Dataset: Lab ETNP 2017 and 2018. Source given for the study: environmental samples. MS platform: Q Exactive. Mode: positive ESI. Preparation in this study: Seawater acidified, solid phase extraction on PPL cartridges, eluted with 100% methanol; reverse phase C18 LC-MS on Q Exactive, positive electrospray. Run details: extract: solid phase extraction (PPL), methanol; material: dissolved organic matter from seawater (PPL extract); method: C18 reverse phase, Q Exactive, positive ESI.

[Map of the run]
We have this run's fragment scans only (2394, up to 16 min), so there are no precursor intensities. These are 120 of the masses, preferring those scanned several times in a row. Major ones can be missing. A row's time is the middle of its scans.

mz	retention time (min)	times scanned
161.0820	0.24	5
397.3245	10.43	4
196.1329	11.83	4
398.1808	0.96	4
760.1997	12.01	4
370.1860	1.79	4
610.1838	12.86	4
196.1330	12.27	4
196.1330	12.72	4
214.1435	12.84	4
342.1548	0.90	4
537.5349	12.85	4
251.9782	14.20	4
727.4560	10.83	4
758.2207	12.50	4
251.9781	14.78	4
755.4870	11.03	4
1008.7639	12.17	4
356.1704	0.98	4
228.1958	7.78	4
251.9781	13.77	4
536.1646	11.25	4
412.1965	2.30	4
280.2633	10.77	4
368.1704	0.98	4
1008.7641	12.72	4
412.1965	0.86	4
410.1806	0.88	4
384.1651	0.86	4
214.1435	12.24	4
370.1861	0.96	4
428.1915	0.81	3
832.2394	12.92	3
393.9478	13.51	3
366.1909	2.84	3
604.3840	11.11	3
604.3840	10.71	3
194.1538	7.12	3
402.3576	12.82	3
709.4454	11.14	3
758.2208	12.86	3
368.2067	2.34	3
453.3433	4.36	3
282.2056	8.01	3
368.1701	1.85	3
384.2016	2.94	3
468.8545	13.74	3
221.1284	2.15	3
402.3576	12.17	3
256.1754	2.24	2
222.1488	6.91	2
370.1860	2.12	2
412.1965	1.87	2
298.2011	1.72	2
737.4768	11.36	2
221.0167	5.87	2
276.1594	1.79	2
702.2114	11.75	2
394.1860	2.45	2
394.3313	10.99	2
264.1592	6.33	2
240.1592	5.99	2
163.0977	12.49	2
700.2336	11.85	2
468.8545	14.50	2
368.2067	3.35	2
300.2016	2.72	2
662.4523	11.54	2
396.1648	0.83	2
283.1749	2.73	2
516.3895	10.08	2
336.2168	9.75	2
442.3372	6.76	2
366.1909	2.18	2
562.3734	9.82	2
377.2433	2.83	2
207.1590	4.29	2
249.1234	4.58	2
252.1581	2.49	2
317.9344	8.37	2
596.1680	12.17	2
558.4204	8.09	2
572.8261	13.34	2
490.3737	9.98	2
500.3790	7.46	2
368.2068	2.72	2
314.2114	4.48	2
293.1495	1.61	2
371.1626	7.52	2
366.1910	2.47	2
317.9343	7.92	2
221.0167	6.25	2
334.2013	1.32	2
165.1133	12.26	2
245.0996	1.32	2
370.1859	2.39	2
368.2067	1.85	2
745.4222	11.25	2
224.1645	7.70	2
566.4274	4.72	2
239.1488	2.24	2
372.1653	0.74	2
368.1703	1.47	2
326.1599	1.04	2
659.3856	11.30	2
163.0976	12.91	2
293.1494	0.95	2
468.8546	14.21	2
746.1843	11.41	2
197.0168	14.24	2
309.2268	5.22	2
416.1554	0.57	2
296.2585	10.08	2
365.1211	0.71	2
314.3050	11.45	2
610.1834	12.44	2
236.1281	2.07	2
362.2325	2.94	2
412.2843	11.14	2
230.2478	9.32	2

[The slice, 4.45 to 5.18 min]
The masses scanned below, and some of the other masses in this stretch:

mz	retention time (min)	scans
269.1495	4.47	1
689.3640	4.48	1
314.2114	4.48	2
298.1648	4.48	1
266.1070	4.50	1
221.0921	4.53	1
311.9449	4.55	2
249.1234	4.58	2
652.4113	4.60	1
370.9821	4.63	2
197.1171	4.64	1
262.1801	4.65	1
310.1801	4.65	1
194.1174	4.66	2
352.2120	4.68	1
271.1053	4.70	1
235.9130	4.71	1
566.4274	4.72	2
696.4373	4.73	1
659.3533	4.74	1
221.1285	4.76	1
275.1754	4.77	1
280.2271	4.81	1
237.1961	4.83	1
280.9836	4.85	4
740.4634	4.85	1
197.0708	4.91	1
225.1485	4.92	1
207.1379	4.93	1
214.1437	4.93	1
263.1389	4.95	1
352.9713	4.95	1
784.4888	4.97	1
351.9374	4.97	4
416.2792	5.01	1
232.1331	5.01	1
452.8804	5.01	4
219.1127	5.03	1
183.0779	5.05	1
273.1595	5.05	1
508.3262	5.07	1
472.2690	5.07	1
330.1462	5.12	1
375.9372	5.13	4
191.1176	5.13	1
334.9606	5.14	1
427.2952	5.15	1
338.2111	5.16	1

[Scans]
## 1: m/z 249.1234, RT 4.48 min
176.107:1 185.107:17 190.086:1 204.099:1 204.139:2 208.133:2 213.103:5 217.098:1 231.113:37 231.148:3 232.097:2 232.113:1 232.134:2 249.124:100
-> Ion formula C13H17N2O3+; adduct and structure open. Estimated probability 0.98.
Fragment ions:
- m/z 185.107 C12H13N2+ (CH2O2 + H2O lost)
- m/z 213.103 C13H13N2O+ (2 H2O lost)
- m/z 231.113 C13H15N2O2+ (H2O lost)
- m/z 232.097 C13H14NO3+ (NH3 lost)
- m/z 249.124 C13H17N2O3+ precursor

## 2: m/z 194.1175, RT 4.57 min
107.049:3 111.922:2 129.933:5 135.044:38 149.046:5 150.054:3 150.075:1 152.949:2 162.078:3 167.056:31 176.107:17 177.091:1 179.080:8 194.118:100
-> Ion C11H16NO2+, likely [M+H]+ of C11H15NO2; structure open. Estimated probability 0.93.
Fragment ions:
- m/z 107.049 C7H7O+ (C4H9NO lost)
- m/z 135.044 C8H7O2+ (C3H9N lost)
- m/z 176.107 C11H14NO+ (H2O lost)
- m/z 194.118 C11H16NO2+ precursor
Ranked candidates for C11H15NO2 [M+H]+:
- 1,3-Benzodioxolylbutanamine, CCC(N)Cc1ccc2c(c1)OCO2 0.09
- CC(N)CCc1ccc2cc1OCO2 0.04
- none of these 0.87

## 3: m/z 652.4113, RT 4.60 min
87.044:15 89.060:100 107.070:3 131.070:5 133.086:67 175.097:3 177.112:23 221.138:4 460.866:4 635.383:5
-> Level 3: C28H58O15 | [M+NH4]+ | HO-PEG14-OH or isomer | C(COCCOCCOCCOCCOCCOCCOCCOCCOCCO)OCCOCCOCCOCCO.
Fragment ions:
- m/z 87.044 C4H7O2+
- m/z 89.060 C4H9O2+
- m/z 131.070 C6H11O3+
- m/z 133.086 C6H13O3+
- m/z 175.097 C8H15O4+
- m/z 177.112 C8H17O4+
- m/z 221.138 C10H21O5+

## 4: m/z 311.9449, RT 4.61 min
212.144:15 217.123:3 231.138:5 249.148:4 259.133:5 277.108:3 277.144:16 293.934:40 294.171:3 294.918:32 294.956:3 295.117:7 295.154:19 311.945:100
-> Losses from the precursor: NH3 to 294.918, H2O to 293.934.

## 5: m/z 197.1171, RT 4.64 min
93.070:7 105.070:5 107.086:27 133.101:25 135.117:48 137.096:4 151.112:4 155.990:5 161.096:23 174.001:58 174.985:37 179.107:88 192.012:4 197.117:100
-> Tentatively Loliolide, CC1(C)CC(O)CC2(C)OC(=O)C=C12 or a related isomer (C11H16O3, [M+H]+). Estimated probability 0.68.
Fragment ions:
- m/z 93.070 C7H9+ (C4H8O3 lost)
- m/z 105.070 C8H9+ (C3H8O3 lost)
- m/z 107.086 C8H11+ (C3H6O3 lost)
- m/z 133.101 C10H13+ (CH2O2 + H2O lost)
- m/z 135.117 C10H15+ (CH2O3 lost)
- m/z 137.096 C9H13O+ (C2H4O2 lost)
- m/z 151.112 C10H15O+ (CH2O2 lost)
- m/z 161.096 C11H13O+ (2 H2O lost)
- m/z 179.107 C11H15O2+ (H2O lost)
- m/z 197.117 C11H17O3+ precursor
Ranked candidates for C11H16O3 [M+H]+:
- Loliolide, CC1(C)CC(O)CC2(C)OC(=O)C=C12 0.46
- Cancrolide B, CC=CCC1=C(CC(C)O)C(=O)OC1 0.08
- Pestalafuranone G, CC=CC1=C(CCC(C)O)COC1=O 0.07
- none of these 0.39

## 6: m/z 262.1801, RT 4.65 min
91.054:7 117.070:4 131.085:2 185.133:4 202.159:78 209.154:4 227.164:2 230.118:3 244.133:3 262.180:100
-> Ion formula C16H24NO2+; adduct and structure open. Estimated probability 1.00.
Fragment ions:
- m/z 91.054 C7H7+ (C9H17NO2 lost)
- m/z 117.070 C9H9+ (C7H15NO2 lost)
- m/z 185.133 C14H17+ (C2H7NO2 lost)
- m/z 202.159 C14H20N+ (C2H4O2 lost)
- m/z 209.154 C13H21O2+ (C3H3N lost)
- m/z 262.180 C16H24NO2+ precursor

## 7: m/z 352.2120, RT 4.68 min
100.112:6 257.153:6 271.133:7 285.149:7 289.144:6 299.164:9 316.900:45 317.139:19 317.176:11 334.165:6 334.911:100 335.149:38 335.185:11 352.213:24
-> Likely calcium adduct ion: CaC13H34N3O5+. Estimated probability 0.54.

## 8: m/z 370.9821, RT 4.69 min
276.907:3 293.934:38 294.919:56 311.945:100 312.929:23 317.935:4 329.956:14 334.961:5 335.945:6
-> Reads as inorganic or metal-containing ion. Estimated probability 0.80.

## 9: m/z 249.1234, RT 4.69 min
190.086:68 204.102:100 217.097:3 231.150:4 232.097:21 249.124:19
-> Ion C13H17N2O3+, likely [M+H]+ of C13H16N2O3; structure open. Estimated probability 0.93.
Fragment ions:
- m/z 190.086 C11H12NO2+ (C2H5NO lost)
- m/z 204.102 C12H14NO2+ (CH3NO lost)
- m/z 232.097 C13H14NO3+ (NH3 lost)
- m/z 249.124 C13H17N2O3+ precursor
Ranked candidates for C13H16N2O3 [M+H]+:
- 2-(5-methoxy-1,3-dimethyl-2-oxoindol-3-yl)acetamide, COc1ccc2c(c1)C(C)(CC(N)=O)C(=O)N2C 0.30
- none of these 0.70

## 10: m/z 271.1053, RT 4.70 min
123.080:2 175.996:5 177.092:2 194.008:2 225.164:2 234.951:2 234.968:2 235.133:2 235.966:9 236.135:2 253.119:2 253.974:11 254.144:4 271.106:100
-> Ion formula C13H16N2NaO3+; adduct and structure open. Another ion of the same compound would help confirm this.

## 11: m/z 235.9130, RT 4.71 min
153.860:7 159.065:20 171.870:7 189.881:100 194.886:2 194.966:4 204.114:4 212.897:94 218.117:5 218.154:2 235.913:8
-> Reads as inorganic or metal-containing ion. Estimated probability 0.80.

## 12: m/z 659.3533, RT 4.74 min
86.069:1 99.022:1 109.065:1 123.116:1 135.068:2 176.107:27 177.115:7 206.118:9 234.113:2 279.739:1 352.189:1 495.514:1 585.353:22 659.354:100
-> Losses from the precursor: C2H2O3 to 585.353. Candidate ion formulas, none certain: C35H51N2O10+, score 0.28.

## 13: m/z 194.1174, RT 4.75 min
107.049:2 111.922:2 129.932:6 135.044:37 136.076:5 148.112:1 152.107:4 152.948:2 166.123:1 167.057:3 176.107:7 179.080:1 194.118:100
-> Ion formula C11H16NO2+; adduct and structure open. Estimated probability 1.00.
Fragment ions:
- m/z 107.049 C7H7O+ (C4H9NO lost)
- m/z 135.044 C8H7O2+ (C3H9N lost)
- m/z 136.076 C8H10NO+ (C3H6O lost)
- m/z 152.107 C9H14NO+ (C2H2O lost)
- m/z 176.107 C11H14NO+ (H2O lost)
- m/z 194.118 C11H16NO2+ precursor

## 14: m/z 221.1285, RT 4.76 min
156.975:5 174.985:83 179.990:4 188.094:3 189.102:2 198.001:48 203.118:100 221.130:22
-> Tentative composition C12H17N2O2+. This spectrum alone may not be enough to confirm it. Some main peaks are unassigned, so the spectrum may be mixed.

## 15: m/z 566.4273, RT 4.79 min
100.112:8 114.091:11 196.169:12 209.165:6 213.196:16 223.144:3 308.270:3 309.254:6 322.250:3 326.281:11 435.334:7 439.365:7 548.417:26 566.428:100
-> Ion C30H56N5O5+, likely [M+H]+ of C30H55N5O5; structure open. Estimated probability 0.95. Likely class: Lactams.
Fragment ions:
- m/z 100.112 C6H14N+
- m/z 114.091 C6H12NO+
- m/z 196.169 C12H22NO+
- m/z 209.165 C12H21N2O+
- m/z 213.196 C12H25N2O+
- m/z 223.144 C12H19N2O2+
- m/z 308.270 C18H34N3O+
- m/z 309.254 C18H33N2O2+
- m/z 322.250 C18H32N3O2+
- m/z 326.281 C18H36N3O2+
- m/z 435.334 C24H43N4O3+ (C6H13NO2 lost)
- m/z 439.365 C24H47N4O3+ (C6H9NO2 lost)
- m/z 548.417 C30H54N5O4+ (H2O lost)
- m/z 566.428 C30H56N5O5+ precursor

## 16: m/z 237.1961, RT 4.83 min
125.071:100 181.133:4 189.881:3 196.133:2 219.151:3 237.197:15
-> Ion C14H25N2O+, likely [M+H]+ of C14H24N2O; structure open. Estimated probability 0.98.
Fragment ions:
- m/z 125.071 C6H9N2O+ (C8H16 lost)
- m/z 181.133 C10H17N2O+ (C4H8 lost)
- m/z 237.197 C14H25N2O+ precursor

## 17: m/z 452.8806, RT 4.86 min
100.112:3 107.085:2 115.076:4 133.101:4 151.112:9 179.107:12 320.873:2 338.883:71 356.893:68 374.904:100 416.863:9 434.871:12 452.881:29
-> Reads as inorganic or metal-containing ion. Estimated probability 0.80.

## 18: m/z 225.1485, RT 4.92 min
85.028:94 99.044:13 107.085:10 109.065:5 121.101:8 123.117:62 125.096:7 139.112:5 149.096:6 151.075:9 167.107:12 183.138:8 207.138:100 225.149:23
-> Ion C13H21O3+, likely [M+H]+ of C13H20O3; structure open. Estimated probability 0.96.
Fragment ions:
- m/z 85.028 C4H5O2+ (C9H16O lost)
- m/z 99.044 C5H7O2+ (C8H14O lost)
- m/z 107.085 C8H11+ (C5H10O3 lost)
- m/z 109.065 C7H9O+ (C6H12O2 lost)
- m/z 121.101 C9H13+ (C4H8O3 lost)
- m/z 123.117 C9H15+ (C4H6O3 lost)
- m/z 125.096 C8H13O+ (C5H8O2 lost)
- m/z 139.112 C9H15O+ (C4H6O2 lost)
- m/z 149.096 C10H13O+ (C3H8O2 lost)
- m/z 151.075 C9H11O2+ (C4H10O lost)
- m/z 167.107 C10H15O2+ (C3H6O lost)
- m/z 183.138 C11H19O2+ (C2H2O lost)
- m/z 207.138 C13H19O2+ (H2O lost)
- m/z 225.149 C13H21O3+ precursor

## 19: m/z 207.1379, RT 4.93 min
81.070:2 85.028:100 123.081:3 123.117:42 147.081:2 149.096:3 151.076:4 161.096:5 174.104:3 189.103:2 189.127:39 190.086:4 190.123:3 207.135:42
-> Comes out with scan 18, and the two masses fit one molecule, C13H20O3, as [M+H]+ there and [M+H-H2O]+ here. So this ion is probably C13H19O2+.
Fragment ions:
- m/z 85.028 C4H5O2+ (C9H14 lost)
- m/z 123.117 C9H15+ (C4H4O2 lost)
- m/z 151.076 C9H11O2+ (C4H8 lost)
- m/z 161.096 C11H13O+ (C2H6O lost)
- m/z 189.127 C13H17O+ (H2O lost)

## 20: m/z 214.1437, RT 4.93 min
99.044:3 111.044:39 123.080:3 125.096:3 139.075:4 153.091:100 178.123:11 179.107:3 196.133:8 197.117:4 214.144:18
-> Ion formula C11H20NO3+; adduct and structure open. Estimated probability 0.99.
Fragment ions:
- m/z 111.044 C6H7O2+ (C5H13NO lost)
- m/z 153.091 C9H13O2+ (C2H7NO lost)
- m/z 178.123 C11H16NO+ (2 H2O lost)
- m/z 196.133 C11H18NO2+ (H2O lost)
- m/z 197.117 C11H17O3+ (NH3 lost)
- m/z 214.144 C11H20NO3+ precursor

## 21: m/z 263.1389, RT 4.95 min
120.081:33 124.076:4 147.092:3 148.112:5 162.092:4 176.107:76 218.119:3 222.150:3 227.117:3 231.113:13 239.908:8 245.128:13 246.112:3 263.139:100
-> Ion formula C14H19N2O3+; adduct and structure open. Estimated probability 0.99.
Fragment ions:
- m/z 120.081 C8H10N+ (C6H9NO3 lost)
- m/z 124.076 C7H10NO+ (C7H9NO2 lost)
- m/z 147.092 C9H11N2+ (C5H8O3 lost)
- m/z 148.112 C10H14N+ (C4H5NO3 lost)
- m/z 162.092 C10H12NO+ (C4H7NO2 lost)
- m/z 176.107 C11H14NO+ (C3H5NO2 lost)
- m/z 231.113 C13H15N2O2+ (CH4O lost)
- m/z 245.128 C14H17N2O2+ (H2O lost)
- m/z 246.112 C14H16NO3+ (NH3 lost)
- m/z 263.139 C14H19N2O3+ precursor

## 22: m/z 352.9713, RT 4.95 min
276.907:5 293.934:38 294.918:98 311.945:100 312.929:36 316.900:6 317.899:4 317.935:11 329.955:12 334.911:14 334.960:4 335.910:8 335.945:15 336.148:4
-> Reads as inorganic or metal-containing ion. Estimated probability 0.80.

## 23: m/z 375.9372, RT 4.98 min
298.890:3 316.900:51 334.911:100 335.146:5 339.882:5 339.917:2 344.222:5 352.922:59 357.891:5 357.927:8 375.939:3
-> Reads as inorganic or metal-containing ion. Estimated probability 0.80.

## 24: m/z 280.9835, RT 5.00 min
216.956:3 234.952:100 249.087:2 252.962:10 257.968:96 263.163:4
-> Reads as inorganic or metal-containing ion. Estimated probability 0.80.

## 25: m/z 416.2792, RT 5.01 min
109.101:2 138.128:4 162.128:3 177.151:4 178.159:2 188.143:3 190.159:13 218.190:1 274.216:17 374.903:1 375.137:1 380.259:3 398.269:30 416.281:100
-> Ion C25H38NO4+, likely [M+H]+ of C25H37NO4; structure open. Estimated probability 0.79.
Fragment ions:
- m/z 109.101 C8H13+
- m/z 138.128 C9H16N+
- m/z 162.128 C11H16N+
- m/z 177.151 C12H19N+•
- m/z 178.159 C12H20N+
- m/z 188.143 C13H18N+
- m/z 190.159 C13H20N+
- m/z 218.190 C15H24N+ (C10H14O4 lost)
- m/z 274.216 C18H28NO+ (C7H10O3 lost)
- m/z 380.259 C25H34NO2+ (2 H2O lost)
- m/z 398.269 C25H36NO3+ (H2O lost)
- m/z 416.281 C25H38NO4+ precursor
Ranked candidates for C25H37NO4 [M+H]+:
- Phomacin C, CC1=CC2C=C(C)C(C)C3C(CC(C)C)NC(=O)C23C(=O)C=CC(O)CC(CO)C1 0.09
- Cytochrysin B, CC1=CC2C=C(C)C(C)C3C(CC(C)C)NC(=O)C23OC(=O)C=CC(O)CC(C)C1 0.04
- none of these 0.87

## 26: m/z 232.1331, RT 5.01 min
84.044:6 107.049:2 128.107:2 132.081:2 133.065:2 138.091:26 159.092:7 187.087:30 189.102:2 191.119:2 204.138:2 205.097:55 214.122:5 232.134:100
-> Ion C14H18NO2+, likely [M+H]+ of C14H17NO2; structure open.

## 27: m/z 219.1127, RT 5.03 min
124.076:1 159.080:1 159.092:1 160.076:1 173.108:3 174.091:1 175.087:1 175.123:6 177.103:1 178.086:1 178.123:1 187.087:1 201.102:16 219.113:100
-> Ion C12H15N2O2+, likely [M+H]+ of C12H14N2O2; structure open. Estimated probability 0.74.
Fragment ions:
- m/z 124.076 C7H10NO+ (C5H5NO lost)
- m/z 159.080 C11H11O+ (CH4N2O lost)
- m/z 159.092 C10H11N2+ (C2H4O2 lost)
- m/z 160.076 C10H10NO+ (C2H5NO lost)
- m/z 173.108 C11H13N2+ (CH2O2 lost)
- m/z 174.091 C11H12NO+ (CH3NO lost)
- m/z 175.087 C10H11N2O+ (C2H4O lost)
- m/z 175.123 C11H15N2+ (CO2 lost)
- m/z 177.103 C10H13N2O+ (C2H2O lost)
- m/z 178.086 C10H12NO2+ (C2H3N lost)
- m/z 187.087 C11H11N2O+ (CH4O lost)
- m/z 201.102 C12H13N2O+ (H2O lost)
- m/z 219.113 C12H15N2O2+ precursor

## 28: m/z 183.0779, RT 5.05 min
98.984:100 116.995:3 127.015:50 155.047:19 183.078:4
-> C6H15O4P, seen as [M+H]+; assigned to Triethyl phosphate, CCOP(=O)(OCC)OCC. Estimated probability 0.98. Likely class: Organic phosphoric acids and derivatives.
Fragment ions:
- m/z 98.984 H4O4P+ (C6H12 lost)
- m/z 127.015 C2H8O4P+ (C4H8 lost)
- m/z 155.047 C4H12O4P+ (C2H4 lost)
- m/z 183.078 C6H16O4P+ precursor
Ranked candidates for C6H15O4P [M+H]+:
- Triethyl phosphate, CCOP(=O)(OCC)OCC 0.98
- none of these 0.02

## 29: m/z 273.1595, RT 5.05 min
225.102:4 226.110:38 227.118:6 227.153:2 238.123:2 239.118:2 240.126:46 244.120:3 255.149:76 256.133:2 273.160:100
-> Ion C16H21N2O2+, likely [M+H]+ of C16H20N2O2; structure open. Estimated probability 0.96.
Fragment ions:
- m/z 225.102 C14H13N2O+
- m/z 226.110 C14H14N2O+•
- m/z 227.118 C14H15N2O+ (C2H6O lost)
- m/z 240.126 C15H16N2O+•
- m/z 255.149 C16H19N2O+ (H2O lost)
- m/z 273.160 C16H21N2O2+ precursor

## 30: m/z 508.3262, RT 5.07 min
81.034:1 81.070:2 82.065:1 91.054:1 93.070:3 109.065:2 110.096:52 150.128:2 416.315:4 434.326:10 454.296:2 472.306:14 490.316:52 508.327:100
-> Ion formula C28H46NO7+; adduct and structure open. Estimated probability 1.00.
Fragment ions:
- m/z 93.070 C7H9+
- m/z 110.096 C7H12N+
- m/z 416.315 C26H42NO3+ (C2H4O4 lost)
- m/z 434.326 C26H44NO4+ (C2H2O3 lost)
- m/z 472.306 C28H42NO5+ (2 H2O lost)
- m/z 490.316 C28H44NO6+ (H2O lost)
- m/z 508.327 C28H46NO7+ precursor

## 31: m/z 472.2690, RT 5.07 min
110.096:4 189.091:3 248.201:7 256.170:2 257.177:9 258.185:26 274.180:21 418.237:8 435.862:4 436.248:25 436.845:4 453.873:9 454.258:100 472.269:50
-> Ion formula C27H38NO6+; adduct and structure open. Estimated probability 0.94.
Fragment ions:
- m/z 110.096 C7H12N+
- m/z 248.201 C16H26NO+
- m/z 258.185 C17H24NO+
- m/z 274.180 C17H24NO2+ (C10H14O4 lost)
- m/z 418.237 C27H32NO3+ (3 H2O lost)
- m/z 436.248 C27H34NO4+ (2 H2O lost)
- m/z 454.258 C27H36NO5+ (H2O lost)
- m/z 472.269 C27H38NO6+ precursor

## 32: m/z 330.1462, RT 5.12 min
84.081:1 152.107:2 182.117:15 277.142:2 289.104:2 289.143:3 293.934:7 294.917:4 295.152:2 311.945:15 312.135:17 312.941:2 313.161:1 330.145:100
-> Losses from the precursor: H2O to 312.135. Fragments with one fitting formula: 152.107 C9H14NO+, 84.081 C5H10N+.

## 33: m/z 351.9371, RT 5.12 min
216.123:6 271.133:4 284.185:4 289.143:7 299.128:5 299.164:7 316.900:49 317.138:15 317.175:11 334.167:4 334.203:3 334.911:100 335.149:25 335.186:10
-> Losses from the precursor: NH3 to 334.911, H2O + NH3 to 316.900.

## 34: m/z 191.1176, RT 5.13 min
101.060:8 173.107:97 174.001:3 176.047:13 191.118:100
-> Ion C11H15N2O+, likely [M+H]+ of C11H14N2O; structure open. Estimated probability 0.94.
Fragment ions:
- m/z 173.107 C11H13N2+ (H2O lost)
- m/z 191.118 C11H15N2O+ precursor

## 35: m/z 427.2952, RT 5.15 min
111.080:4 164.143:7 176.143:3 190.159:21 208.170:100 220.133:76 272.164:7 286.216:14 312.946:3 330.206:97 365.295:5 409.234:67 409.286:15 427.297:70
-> Ion C26H39N2O3+, likely [M+H]+ of C26H38N2O3; structure open. Estimated probability 0.94.
Fragment ions:
- m/z 164.143 C11H18N+
- m/z 190.159 C13H20N+
- m/z 208.170 C13H22NO+
- m/z 220.133 C13H18NO2+
- m/z 272.164 C17H22NO2+ (C9H17NO lost)
- m/z 286.216 C19H28NO+ (C7H11NO2 lost)
- m/z 330.206 C20H28NO3+ (C6H11N lost)
- m/z 365.295 C25H37N2+ (CH2O3 lost)
- m/z 409.286 C26H37N2O2+ (H2O lost)
- m/z 427.297 C26H39N2O3+ precursor

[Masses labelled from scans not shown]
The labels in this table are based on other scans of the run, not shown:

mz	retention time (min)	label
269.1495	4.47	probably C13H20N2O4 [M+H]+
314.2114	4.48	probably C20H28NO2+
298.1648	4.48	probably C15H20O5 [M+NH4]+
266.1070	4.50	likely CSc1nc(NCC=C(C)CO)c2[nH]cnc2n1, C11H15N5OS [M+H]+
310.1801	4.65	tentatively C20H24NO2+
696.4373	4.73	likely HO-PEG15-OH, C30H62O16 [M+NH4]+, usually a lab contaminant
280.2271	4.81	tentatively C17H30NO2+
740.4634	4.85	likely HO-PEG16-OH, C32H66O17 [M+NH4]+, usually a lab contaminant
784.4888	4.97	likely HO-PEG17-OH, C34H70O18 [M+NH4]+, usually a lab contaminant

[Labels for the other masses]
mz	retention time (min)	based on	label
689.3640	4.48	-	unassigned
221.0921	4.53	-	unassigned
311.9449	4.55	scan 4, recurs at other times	unassigned (perhaps background, or a peak's tail)
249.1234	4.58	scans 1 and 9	probably C13H16N2O3 [M+H]+
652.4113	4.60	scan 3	tentatively HO-PEG14-OH or an isomer, C28H58O15 [M+NH4]+, usually a lab contaminant
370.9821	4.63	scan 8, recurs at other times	probably an inorganic or metal-containing ion (perhaps background, or a peak's tail)
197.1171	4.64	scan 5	tentatively Loliolide or an isomer, C11H16O3 [M+H]+
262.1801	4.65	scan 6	C16H24NO2+
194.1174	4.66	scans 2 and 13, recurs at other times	probably C11H15NO2 [M+H]+ (perhaps background, or a peak's tail)
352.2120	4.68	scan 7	probably a calcium adduct ion
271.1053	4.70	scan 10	probably C13H16N2NaO3+
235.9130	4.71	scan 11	probably an inorganic or metal-containing ion
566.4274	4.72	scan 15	probably C30H55N5O5 [M+H]+
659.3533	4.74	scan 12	unassigned
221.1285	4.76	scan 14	tentatively C12H17N2O2+ (the spectrum may be mixed)
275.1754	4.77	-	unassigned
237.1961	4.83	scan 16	probably C14H24N2O [M+H]+
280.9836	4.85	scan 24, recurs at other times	probably an inorganic or metal-containing ion (perhaps background, or a peak's tail)
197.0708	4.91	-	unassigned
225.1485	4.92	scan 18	probably C13H20O3 [M+H]+
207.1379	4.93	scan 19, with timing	probably [M+H-H2O]+ of the molecule that gives 225.1485 (C13H20O3)
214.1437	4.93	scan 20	C11H20NO3+
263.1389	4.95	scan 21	C14H19N2O3+
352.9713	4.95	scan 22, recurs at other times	probably an inorganic or metal-containing ion (perhaps background, or a peak's tail)
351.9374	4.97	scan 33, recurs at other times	unassigned (perhaps background, or a peak's tail)
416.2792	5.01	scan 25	probably C25H37NO4 [M+H]+
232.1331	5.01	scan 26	probably C14H17NO2 [M+H]+
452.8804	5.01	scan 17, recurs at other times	probably an inorganic or metal-containing ion (perhaps background, or a peak's tail)
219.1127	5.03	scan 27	probably C12H14N2O2 [M+H]+
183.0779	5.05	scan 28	Triethyl phosphate, C6H15O4P [M+H]+, usually a lab contaminant
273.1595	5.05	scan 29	probably C16H20N2O2 [M+H]+
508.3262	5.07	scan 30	C28H46NO7+
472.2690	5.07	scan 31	C27H38NO6+
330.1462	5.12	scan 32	unassigned
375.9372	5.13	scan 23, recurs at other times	probably an inorganic or metal-containing ion (perhaps background, or a peak's tail)
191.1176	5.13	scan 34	probably C11H14N2O [M+H]+
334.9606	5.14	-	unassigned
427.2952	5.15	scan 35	probably C26H38N2O3 [M+H]+
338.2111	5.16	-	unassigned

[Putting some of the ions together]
- At 4.92 min, 2 masses probably come from one molecule, C13H20O3: 225.1485 [M+H]+ and 207.1379 [M+H-H2O]+.